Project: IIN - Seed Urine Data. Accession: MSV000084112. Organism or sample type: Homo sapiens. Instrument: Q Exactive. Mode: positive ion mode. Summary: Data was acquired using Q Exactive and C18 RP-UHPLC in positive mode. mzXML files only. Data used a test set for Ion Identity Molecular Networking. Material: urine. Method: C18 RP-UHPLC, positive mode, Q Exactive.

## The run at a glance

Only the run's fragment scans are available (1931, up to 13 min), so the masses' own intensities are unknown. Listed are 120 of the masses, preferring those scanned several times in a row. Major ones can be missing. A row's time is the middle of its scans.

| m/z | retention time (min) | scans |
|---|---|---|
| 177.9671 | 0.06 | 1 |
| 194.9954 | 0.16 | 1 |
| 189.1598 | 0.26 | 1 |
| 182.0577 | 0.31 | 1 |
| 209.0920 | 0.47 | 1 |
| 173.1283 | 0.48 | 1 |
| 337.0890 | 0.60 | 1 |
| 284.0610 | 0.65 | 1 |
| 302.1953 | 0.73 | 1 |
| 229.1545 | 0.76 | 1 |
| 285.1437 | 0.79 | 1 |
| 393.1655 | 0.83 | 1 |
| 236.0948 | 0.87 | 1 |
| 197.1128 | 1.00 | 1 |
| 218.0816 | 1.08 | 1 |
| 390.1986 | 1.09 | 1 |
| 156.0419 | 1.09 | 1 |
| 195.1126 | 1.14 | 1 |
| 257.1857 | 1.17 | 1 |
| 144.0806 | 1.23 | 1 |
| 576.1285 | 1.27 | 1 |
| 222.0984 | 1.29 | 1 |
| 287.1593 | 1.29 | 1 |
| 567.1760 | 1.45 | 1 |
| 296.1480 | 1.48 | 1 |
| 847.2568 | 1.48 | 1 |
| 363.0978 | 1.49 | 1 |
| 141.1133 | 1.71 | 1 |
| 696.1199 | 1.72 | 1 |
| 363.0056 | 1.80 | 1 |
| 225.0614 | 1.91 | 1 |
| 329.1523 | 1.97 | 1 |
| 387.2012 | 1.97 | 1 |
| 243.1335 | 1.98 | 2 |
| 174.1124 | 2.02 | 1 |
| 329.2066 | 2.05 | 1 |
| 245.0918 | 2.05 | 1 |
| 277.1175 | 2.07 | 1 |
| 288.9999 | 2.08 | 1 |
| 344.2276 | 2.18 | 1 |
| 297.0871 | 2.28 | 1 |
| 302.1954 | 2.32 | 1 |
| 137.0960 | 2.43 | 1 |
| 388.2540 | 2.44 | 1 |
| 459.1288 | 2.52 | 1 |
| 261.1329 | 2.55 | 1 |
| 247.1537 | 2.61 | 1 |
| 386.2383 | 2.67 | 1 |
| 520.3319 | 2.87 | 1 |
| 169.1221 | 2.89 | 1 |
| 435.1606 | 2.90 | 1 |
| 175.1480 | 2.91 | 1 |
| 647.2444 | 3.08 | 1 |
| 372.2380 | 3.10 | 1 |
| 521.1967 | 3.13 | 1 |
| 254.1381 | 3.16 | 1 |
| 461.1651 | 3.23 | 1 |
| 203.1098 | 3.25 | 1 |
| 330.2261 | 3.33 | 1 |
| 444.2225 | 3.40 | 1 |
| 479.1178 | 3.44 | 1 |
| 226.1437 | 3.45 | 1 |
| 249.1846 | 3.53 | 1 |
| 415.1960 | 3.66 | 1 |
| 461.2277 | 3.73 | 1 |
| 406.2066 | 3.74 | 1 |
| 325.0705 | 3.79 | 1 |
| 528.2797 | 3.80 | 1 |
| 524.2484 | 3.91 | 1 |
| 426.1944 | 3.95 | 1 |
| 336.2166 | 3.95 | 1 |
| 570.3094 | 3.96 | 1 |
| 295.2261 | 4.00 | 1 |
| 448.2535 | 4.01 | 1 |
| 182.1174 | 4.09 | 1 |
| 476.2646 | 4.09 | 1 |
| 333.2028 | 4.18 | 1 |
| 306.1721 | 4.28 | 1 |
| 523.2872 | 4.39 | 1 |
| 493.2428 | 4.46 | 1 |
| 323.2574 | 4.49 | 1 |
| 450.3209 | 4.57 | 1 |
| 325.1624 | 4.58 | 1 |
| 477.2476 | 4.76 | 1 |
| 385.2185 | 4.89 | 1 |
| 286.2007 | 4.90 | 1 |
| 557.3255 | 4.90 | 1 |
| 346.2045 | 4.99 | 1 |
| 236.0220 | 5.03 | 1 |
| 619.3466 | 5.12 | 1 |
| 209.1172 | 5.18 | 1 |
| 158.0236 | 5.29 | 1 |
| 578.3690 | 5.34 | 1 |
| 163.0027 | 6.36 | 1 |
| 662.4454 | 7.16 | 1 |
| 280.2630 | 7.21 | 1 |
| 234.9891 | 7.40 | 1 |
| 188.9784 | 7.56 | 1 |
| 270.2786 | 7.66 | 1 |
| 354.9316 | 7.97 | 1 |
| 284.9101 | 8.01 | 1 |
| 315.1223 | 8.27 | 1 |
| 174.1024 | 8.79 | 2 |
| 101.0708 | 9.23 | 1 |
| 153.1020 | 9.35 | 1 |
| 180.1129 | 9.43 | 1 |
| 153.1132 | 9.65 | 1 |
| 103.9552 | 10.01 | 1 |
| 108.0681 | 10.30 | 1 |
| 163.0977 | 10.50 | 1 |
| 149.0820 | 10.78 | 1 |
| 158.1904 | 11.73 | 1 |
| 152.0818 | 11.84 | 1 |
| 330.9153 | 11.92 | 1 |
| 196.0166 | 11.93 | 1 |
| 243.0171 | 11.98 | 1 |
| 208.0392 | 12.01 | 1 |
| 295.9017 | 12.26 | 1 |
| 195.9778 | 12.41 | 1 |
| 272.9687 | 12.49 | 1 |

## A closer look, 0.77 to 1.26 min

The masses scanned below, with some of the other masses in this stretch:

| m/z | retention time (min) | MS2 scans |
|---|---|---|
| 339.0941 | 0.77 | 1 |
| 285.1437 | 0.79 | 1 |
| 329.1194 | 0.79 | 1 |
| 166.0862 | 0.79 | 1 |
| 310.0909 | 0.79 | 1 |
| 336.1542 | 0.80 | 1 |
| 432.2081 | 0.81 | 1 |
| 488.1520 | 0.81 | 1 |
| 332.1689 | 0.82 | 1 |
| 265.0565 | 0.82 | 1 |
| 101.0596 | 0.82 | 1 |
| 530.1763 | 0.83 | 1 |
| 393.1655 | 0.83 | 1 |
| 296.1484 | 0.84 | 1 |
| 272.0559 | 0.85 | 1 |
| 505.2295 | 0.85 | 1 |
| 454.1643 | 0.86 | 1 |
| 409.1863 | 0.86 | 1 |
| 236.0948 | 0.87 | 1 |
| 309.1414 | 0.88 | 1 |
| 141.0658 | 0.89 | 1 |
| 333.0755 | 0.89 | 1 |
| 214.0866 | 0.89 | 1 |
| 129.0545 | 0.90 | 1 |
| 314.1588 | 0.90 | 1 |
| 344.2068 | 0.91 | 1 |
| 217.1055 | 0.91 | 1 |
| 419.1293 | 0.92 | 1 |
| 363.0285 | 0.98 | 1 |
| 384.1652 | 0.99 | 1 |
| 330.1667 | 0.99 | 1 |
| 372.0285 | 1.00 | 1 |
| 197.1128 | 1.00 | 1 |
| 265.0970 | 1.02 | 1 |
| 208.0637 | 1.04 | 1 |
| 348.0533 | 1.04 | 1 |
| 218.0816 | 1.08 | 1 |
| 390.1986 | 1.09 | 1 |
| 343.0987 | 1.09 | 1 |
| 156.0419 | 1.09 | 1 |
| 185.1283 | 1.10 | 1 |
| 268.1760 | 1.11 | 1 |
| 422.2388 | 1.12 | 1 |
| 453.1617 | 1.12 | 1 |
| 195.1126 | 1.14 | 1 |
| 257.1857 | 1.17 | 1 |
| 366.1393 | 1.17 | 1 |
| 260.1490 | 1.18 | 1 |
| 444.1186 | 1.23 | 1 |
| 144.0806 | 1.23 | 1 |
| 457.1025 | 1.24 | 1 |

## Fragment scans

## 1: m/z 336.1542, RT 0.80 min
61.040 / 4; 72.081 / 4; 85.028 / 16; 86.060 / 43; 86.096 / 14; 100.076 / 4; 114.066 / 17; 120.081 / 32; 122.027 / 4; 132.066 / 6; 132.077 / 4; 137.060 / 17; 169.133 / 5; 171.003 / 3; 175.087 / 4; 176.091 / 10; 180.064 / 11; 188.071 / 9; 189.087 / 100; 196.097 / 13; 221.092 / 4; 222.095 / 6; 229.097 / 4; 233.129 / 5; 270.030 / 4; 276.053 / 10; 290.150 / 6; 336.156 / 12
Small ions: 132.066 C5H10NO3+, 120.081 C8H10N+, 114.066 C4H8N3O+, 86.096 C5H12N+, 86.060 C4H8NO+, 85.028 C4H5O2+. Often a marker: 120.081 (phenylalanine immonium); isomers are possible. Candidate ion formulas, none certain: C16H22N3O5+, score 0.41.

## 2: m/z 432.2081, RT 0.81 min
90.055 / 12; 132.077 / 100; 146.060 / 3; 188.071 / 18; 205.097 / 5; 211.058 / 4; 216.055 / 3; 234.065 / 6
Small ions: 90.055 C3H8NO2+.

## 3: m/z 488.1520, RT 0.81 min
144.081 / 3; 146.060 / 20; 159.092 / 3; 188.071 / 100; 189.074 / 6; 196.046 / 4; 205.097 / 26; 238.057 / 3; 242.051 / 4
Unassigned.

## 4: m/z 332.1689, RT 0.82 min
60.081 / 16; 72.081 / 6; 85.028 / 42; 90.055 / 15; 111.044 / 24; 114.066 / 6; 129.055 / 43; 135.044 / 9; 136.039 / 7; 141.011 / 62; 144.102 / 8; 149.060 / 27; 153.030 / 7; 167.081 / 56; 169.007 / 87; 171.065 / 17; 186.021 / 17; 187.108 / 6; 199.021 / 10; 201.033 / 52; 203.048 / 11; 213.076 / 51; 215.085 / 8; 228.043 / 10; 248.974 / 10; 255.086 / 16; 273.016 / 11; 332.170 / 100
Small ions: 167.081 C8H11N2O2+, 153.030 C6H5N2O3+, 144.102 C7H14NO2+, 129.055 C6H9O3+, 114.066 C4H8N3O+, 111.044 C6H7O2+, 90.055 C3H8NO2+, 85.028 C4H5O2+, 72.081 C4H10N+, 60.081 C3H10N+. Often a marker: 85.028 (the acylcarnitine marker); isomers are possible.

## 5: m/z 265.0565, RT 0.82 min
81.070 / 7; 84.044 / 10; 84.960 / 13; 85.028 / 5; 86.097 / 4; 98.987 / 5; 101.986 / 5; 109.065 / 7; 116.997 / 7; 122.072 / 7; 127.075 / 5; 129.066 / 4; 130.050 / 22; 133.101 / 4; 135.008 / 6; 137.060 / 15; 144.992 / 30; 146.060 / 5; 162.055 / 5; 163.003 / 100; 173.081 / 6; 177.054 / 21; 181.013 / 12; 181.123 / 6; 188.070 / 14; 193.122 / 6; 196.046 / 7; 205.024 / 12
Small ions: 130.050 C5H8NO3+, 122.072 C6H8N3+, 109.065 C7H9O+, 84.044 C4H6NO+. Candidate ion formulas, none certain: C10H9N4O5+, score 0.13.

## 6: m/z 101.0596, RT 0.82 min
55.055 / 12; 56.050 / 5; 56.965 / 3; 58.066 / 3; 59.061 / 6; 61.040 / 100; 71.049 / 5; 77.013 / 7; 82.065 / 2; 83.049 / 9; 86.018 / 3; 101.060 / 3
Ion C5H9O2+, likely [M+H]+ of C5H8O2; structure open. Much of the strong signal is not assigned to this ion.

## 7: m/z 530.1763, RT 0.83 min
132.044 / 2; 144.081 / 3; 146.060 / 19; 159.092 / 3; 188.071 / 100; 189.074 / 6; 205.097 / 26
Candidate ion formulas, none certain: C25H28N3O10+, score 0.32.

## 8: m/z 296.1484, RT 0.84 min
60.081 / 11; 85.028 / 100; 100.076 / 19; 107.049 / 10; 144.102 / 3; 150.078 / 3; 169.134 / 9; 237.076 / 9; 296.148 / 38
Ion C15H22NO5+, likely [M+H]+ of C15H21NO5; structure open.
Chance of each structure for C15H21NO5 [M+H]+:
- 26% 4-hydroxyphenylacetoylcarnitine, C[N+](C)(C)CC(CC(=O)[O-])OC(=O)Cc1ccc(O)cc1
- 74% something else
Assigned peaks:
- 296.148 C15H22NO5+ (precursor)
- 237.076 C12H13O5+ (loss of C3H9N)
- 107.049 C7H7O+
- 100.076 C5H10NO+
- 85.028 C4H5O2+
- 60.081 C3H10N+

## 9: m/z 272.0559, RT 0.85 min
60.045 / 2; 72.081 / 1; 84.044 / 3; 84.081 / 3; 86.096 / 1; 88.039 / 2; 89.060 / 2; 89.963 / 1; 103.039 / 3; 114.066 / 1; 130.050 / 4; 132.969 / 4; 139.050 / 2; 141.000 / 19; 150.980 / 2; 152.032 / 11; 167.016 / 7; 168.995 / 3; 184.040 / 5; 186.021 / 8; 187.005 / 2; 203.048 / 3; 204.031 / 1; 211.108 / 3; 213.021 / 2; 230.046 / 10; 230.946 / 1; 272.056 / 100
Ion C9H15NNaO5S+, likely [M+Na]+ of C9H15NO5S; structure open. A better scan would help confirm this.
Assigned peaks:
- 272.056 C9H15NNaO5S+ (precursor)
- 230.046 C7H13NNaO4S+ (loss of C2H2O)
- 213.021 C9H9O4S+
- 186.021 C7H8NO3S+
- 184.040 C6H11NNaO2S+ (loss of C3H4O3)
- 168.995 C7H5O3S+
- 167.016 C8H7O2S+
- 152.032 C5H7NNaO3+
- 141.000 C6H5O2S+
- 130.050 C5H8NO3+
- 103.039 C4H7O3+
- 89.963 CNO2S+
- 89.060 C4H9O2+
- 88.039 C3H6NO2+
- 86.096 C5H12N+
- 84.081 C5H10N+
- 84.044 C4H6NO+
- 72.081 C4H10N+
- 60.045 C2H6NO+

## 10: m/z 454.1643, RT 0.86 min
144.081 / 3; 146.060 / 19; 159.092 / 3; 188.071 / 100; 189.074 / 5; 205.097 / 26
Candidate ion formulas, none certain: C20H28N3O7S+, score 0.51. Top candidate: [M+H]+ of C20H27N3O7S. If C20H28N3O7S+: peaks explained: 205.097 C11H13N2O2+, 188.071 C11H10NO2+, 146.060 C9H8NO+.

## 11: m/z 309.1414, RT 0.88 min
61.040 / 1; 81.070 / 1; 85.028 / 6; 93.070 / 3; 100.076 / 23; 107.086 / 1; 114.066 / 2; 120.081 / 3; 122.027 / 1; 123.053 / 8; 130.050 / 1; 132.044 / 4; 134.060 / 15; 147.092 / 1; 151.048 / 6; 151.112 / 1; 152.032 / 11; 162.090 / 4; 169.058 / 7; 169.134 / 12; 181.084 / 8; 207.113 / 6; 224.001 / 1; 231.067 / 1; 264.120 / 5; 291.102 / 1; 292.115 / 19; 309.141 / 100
Ion C13H22N2NaO5+, likely [M+Na]+ of C13H22N2O5; structure open.
Assigned peaks:
- 309.141 C13H22N2NaO5+ (precursor)
- 292.115 C13H19NNaO5+ (loss of NH3)
- 264.120 C12H19NNaO4+ (loss of CH3NO)
- 207.113 C11H15N2O2+
- 181.084 C8H14NaO3+
- 169.134 C9H17N2O+
- 169.058 C5H10N2NaO3+
- 152.032 C5H7NNaO3+
- 151.048 C5H8N2NaO2+
- 147.092 C9H11N2+
- 134.060 C8H8NO+
- 132.044 C8H6NO+
- 130.050 C5H8NO3+
- 123.053 C4H8N2NaO+
- 120.081 C8H10N+
- 107.086 C8H11+
- 100.076 C5H10NO+
- 93.070 C7H9+
- 85.028 C4H5O2+

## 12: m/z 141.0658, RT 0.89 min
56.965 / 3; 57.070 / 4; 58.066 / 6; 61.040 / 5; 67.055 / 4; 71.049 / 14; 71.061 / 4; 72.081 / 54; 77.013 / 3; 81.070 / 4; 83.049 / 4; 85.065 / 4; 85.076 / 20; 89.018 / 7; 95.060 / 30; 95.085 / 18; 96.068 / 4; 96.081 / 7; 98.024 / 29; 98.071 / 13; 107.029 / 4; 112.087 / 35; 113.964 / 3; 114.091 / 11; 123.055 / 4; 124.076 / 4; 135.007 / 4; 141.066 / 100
Ion C6H9N2O2+, likely [M+H]+ of C6H8N2O2; structure open.

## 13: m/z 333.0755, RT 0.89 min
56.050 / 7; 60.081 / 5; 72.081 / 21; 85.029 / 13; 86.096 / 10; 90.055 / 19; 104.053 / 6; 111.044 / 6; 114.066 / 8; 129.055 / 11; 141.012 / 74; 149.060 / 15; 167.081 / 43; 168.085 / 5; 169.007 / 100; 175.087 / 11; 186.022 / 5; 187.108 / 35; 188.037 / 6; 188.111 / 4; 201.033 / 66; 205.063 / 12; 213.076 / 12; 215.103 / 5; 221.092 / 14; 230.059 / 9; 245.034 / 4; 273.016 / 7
Tentatively COC(=O)Cc1cn(C2OC(CO)C(O)C2O)c(=S)[nH]c1=O or a related isomer (C12H16N2O7S, [M+H]+). Likely class: Pyrimidine nucleosides.
Chance of each structure:
- 38% COC(=O)Cc1cn(C2OC(CO)C(O)C2O)c(=S)[nH]c1=O as [M+H]+
- 7% COC(=O)Cc1cn(C2OC(CO)C(O)C2O)c(=O)[nH]c1=S as [M+H]+
- 4% COC(=O)CSc1[nH]c(=O)cc[n+]1C1OC(CO)C(O)C1O as [M+H]+
- 51% something else
Assigned peaks:
- 221.092 C11H13N2O3+
- 215.103 C9H15N2O4+
- 213.076 C10H13O5+
- 205.063 C7H13N2O3S+
- 201.033 C7H9N2O3S+
- 188.037 C7H10NO3S+
- 187.108 C8H15N2O3+
- 186.022 C7H8NO3S+
- 175.087 C10H11N2O+
- 169.007 C6H5N2O2S+
- 167.081 C8H11N2O2+
- 149.060 C9H9O2+
- 141.012 C5H5N2OS+
- 129.055 C6H9O3+
- 111.044 C6H7O2+
- 104.053 C4H10NS+
- 90.055 C3H8NO2+
- 86.096 C5H12N+
- 85.029 C4H5O2+
- 72.081 C4H10N+
- 60.081 C3H10N+
- 56.050 C3H6N+

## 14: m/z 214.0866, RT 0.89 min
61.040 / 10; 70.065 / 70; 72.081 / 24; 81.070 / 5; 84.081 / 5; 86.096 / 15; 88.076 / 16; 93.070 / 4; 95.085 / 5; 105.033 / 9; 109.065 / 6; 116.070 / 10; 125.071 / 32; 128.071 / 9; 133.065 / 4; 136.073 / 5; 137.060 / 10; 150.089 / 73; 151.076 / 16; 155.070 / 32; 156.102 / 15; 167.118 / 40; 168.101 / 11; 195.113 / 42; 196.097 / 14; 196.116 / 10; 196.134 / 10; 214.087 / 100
Best ion formula, uncertain: C8H17NNaO2S+. This ion alone may not settle the call.

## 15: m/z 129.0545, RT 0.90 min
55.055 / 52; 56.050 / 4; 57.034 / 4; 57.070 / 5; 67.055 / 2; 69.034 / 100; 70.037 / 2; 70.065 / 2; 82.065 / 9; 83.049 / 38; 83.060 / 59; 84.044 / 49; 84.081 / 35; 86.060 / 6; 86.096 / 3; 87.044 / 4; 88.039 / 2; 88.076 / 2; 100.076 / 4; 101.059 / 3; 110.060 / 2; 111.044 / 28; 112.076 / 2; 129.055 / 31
Neutral losses: H2O to 111.044, CH2O2 to 83.049, C2H4O2 to 69.034, C2H2O3 to 55.055. Small ions: 111.044 C6H7O2+, 84.044 C4H6NO+, 83.060 C4H7N2+, 83.049 C5H7O+, 69.034 C4H5O+, 55.055 C4H7+. Often a marker: 84.044 (glutamate or glutamine fragment); isomers are possible.

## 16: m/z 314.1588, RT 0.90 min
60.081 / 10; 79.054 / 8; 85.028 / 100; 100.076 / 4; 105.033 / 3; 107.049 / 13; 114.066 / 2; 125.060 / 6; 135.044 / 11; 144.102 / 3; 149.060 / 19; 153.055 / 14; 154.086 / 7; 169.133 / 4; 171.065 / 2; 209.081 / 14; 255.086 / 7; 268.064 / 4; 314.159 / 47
Probably CAR 8:3;O2, C15H23NO6, as [M+H]+.
Assigned peaks:
- 314.159 C15H24NO6+ (precursor)
- 255.086 C12H15O6+ (loss of C3H9N)
- 209.081 C11H13O4+
- 154.086 C8H12NO2+
- 153.055 C8H9O3+
- 149.060 C9H9O2+
- 135.044 C8H7O2+
- 125.060 C7H9O2+
- 107.049 C7H7O+
- 100.076 C5H10NO+
- 85.028 C4H5O2+
- 79.054 C6H7+
- 60.081 C3H10N+

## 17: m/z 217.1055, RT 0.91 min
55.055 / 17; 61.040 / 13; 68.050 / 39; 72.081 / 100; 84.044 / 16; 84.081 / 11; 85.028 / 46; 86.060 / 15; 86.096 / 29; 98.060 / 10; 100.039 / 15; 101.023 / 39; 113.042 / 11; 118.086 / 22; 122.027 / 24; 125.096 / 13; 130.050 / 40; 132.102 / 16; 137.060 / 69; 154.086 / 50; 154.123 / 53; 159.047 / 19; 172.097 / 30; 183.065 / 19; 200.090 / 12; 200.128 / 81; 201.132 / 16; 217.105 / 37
Small ions: 172.097 C8H14NO3+, 154.123 C9H16NO+, 154.086 C8H12NO2+, 125.096 C8H13O+, 101.023 C4H5O3+, 98.060 C5H8NO+, 86.096 C5H12N+, 86.060 C4H8NO+, 85.028 C4H5O2+, 84.081 C5H10N+, 84.044 C4H6NO+, 72.081 C4H10N+, 68.050 C4H6N+, 55.055 C4H7+. Often a marker: 86.096 (leucine or isoleucine immonium), 84.044 (glutamate or glutamine fragment); isomers are possible.

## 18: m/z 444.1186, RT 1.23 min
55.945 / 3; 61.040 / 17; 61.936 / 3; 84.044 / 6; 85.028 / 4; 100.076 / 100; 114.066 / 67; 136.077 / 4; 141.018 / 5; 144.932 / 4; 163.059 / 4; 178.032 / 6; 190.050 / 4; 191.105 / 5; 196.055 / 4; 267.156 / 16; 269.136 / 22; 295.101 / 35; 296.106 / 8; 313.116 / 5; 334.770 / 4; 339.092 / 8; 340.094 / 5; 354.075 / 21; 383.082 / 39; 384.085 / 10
Small ions: 114.066 C4H8N3O+, 100.076 C5H10NO+, 84.044 C4H6NO+.

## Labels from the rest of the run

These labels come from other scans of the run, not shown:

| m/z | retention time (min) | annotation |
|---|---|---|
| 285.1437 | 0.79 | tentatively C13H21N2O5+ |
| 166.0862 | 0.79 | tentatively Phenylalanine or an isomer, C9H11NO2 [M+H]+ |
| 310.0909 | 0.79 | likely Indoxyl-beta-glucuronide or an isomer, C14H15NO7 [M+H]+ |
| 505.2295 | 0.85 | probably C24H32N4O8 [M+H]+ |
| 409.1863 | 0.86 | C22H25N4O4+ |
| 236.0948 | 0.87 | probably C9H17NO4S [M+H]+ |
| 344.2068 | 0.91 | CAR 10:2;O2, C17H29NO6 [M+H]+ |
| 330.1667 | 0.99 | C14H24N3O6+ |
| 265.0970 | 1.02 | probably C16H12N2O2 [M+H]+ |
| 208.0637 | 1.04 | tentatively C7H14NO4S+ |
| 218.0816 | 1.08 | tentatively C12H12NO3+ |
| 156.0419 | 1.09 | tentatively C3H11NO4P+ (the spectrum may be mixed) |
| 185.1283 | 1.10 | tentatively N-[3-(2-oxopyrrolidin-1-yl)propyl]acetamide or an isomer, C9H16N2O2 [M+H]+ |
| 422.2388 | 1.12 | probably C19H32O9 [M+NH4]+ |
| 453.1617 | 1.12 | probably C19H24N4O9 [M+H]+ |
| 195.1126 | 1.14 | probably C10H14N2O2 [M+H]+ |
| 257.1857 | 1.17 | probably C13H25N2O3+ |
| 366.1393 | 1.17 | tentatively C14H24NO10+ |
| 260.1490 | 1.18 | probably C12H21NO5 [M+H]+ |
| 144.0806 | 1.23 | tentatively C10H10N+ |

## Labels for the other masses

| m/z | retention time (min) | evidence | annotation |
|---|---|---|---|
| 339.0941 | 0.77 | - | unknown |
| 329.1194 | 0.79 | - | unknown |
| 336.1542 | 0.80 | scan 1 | unknown |
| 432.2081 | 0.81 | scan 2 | unknown |
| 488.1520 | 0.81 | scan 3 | unknown |
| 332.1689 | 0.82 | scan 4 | unknown |
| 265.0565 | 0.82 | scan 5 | unknown |
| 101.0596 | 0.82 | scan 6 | probably C5H8O2 [M+H]+ (the spectrum may be mixed) |
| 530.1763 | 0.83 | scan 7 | unknown |
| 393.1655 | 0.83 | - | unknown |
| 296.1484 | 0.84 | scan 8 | probably C15H21NO5 [M+H]+ |
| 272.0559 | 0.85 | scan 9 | probably C9H15NO5S [M+Na]+ |
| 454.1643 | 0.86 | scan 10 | unknown |
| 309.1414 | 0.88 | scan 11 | probably C13H22N2O5 [M+Na]+ |
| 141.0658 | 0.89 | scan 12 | probably C6H8N2O2 [M+H]+ |
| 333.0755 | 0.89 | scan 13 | tentatively COC(=O)Cc1cn(C2OC(CO)C(O)C2O)c(=S)[nH]c1=O or an isomer, C12H16N2O7S [M+H]+ |
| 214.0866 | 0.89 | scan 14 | tentatively C8H17NNaO2S+ |
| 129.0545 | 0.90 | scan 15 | unknown |
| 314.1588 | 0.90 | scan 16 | likely CAR 8:3;O2, C15H23NO6 [M+H]+ |
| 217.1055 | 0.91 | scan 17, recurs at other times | unknown (perhaps background, or a peak's tail) |
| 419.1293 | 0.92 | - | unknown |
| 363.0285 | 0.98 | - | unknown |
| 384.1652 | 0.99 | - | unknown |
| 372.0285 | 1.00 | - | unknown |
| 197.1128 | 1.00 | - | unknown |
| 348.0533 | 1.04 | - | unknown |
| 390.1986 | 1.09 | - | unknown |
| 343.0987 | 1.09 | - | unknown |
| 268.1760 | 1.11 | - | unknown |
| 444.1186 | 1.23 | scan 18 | unknown |
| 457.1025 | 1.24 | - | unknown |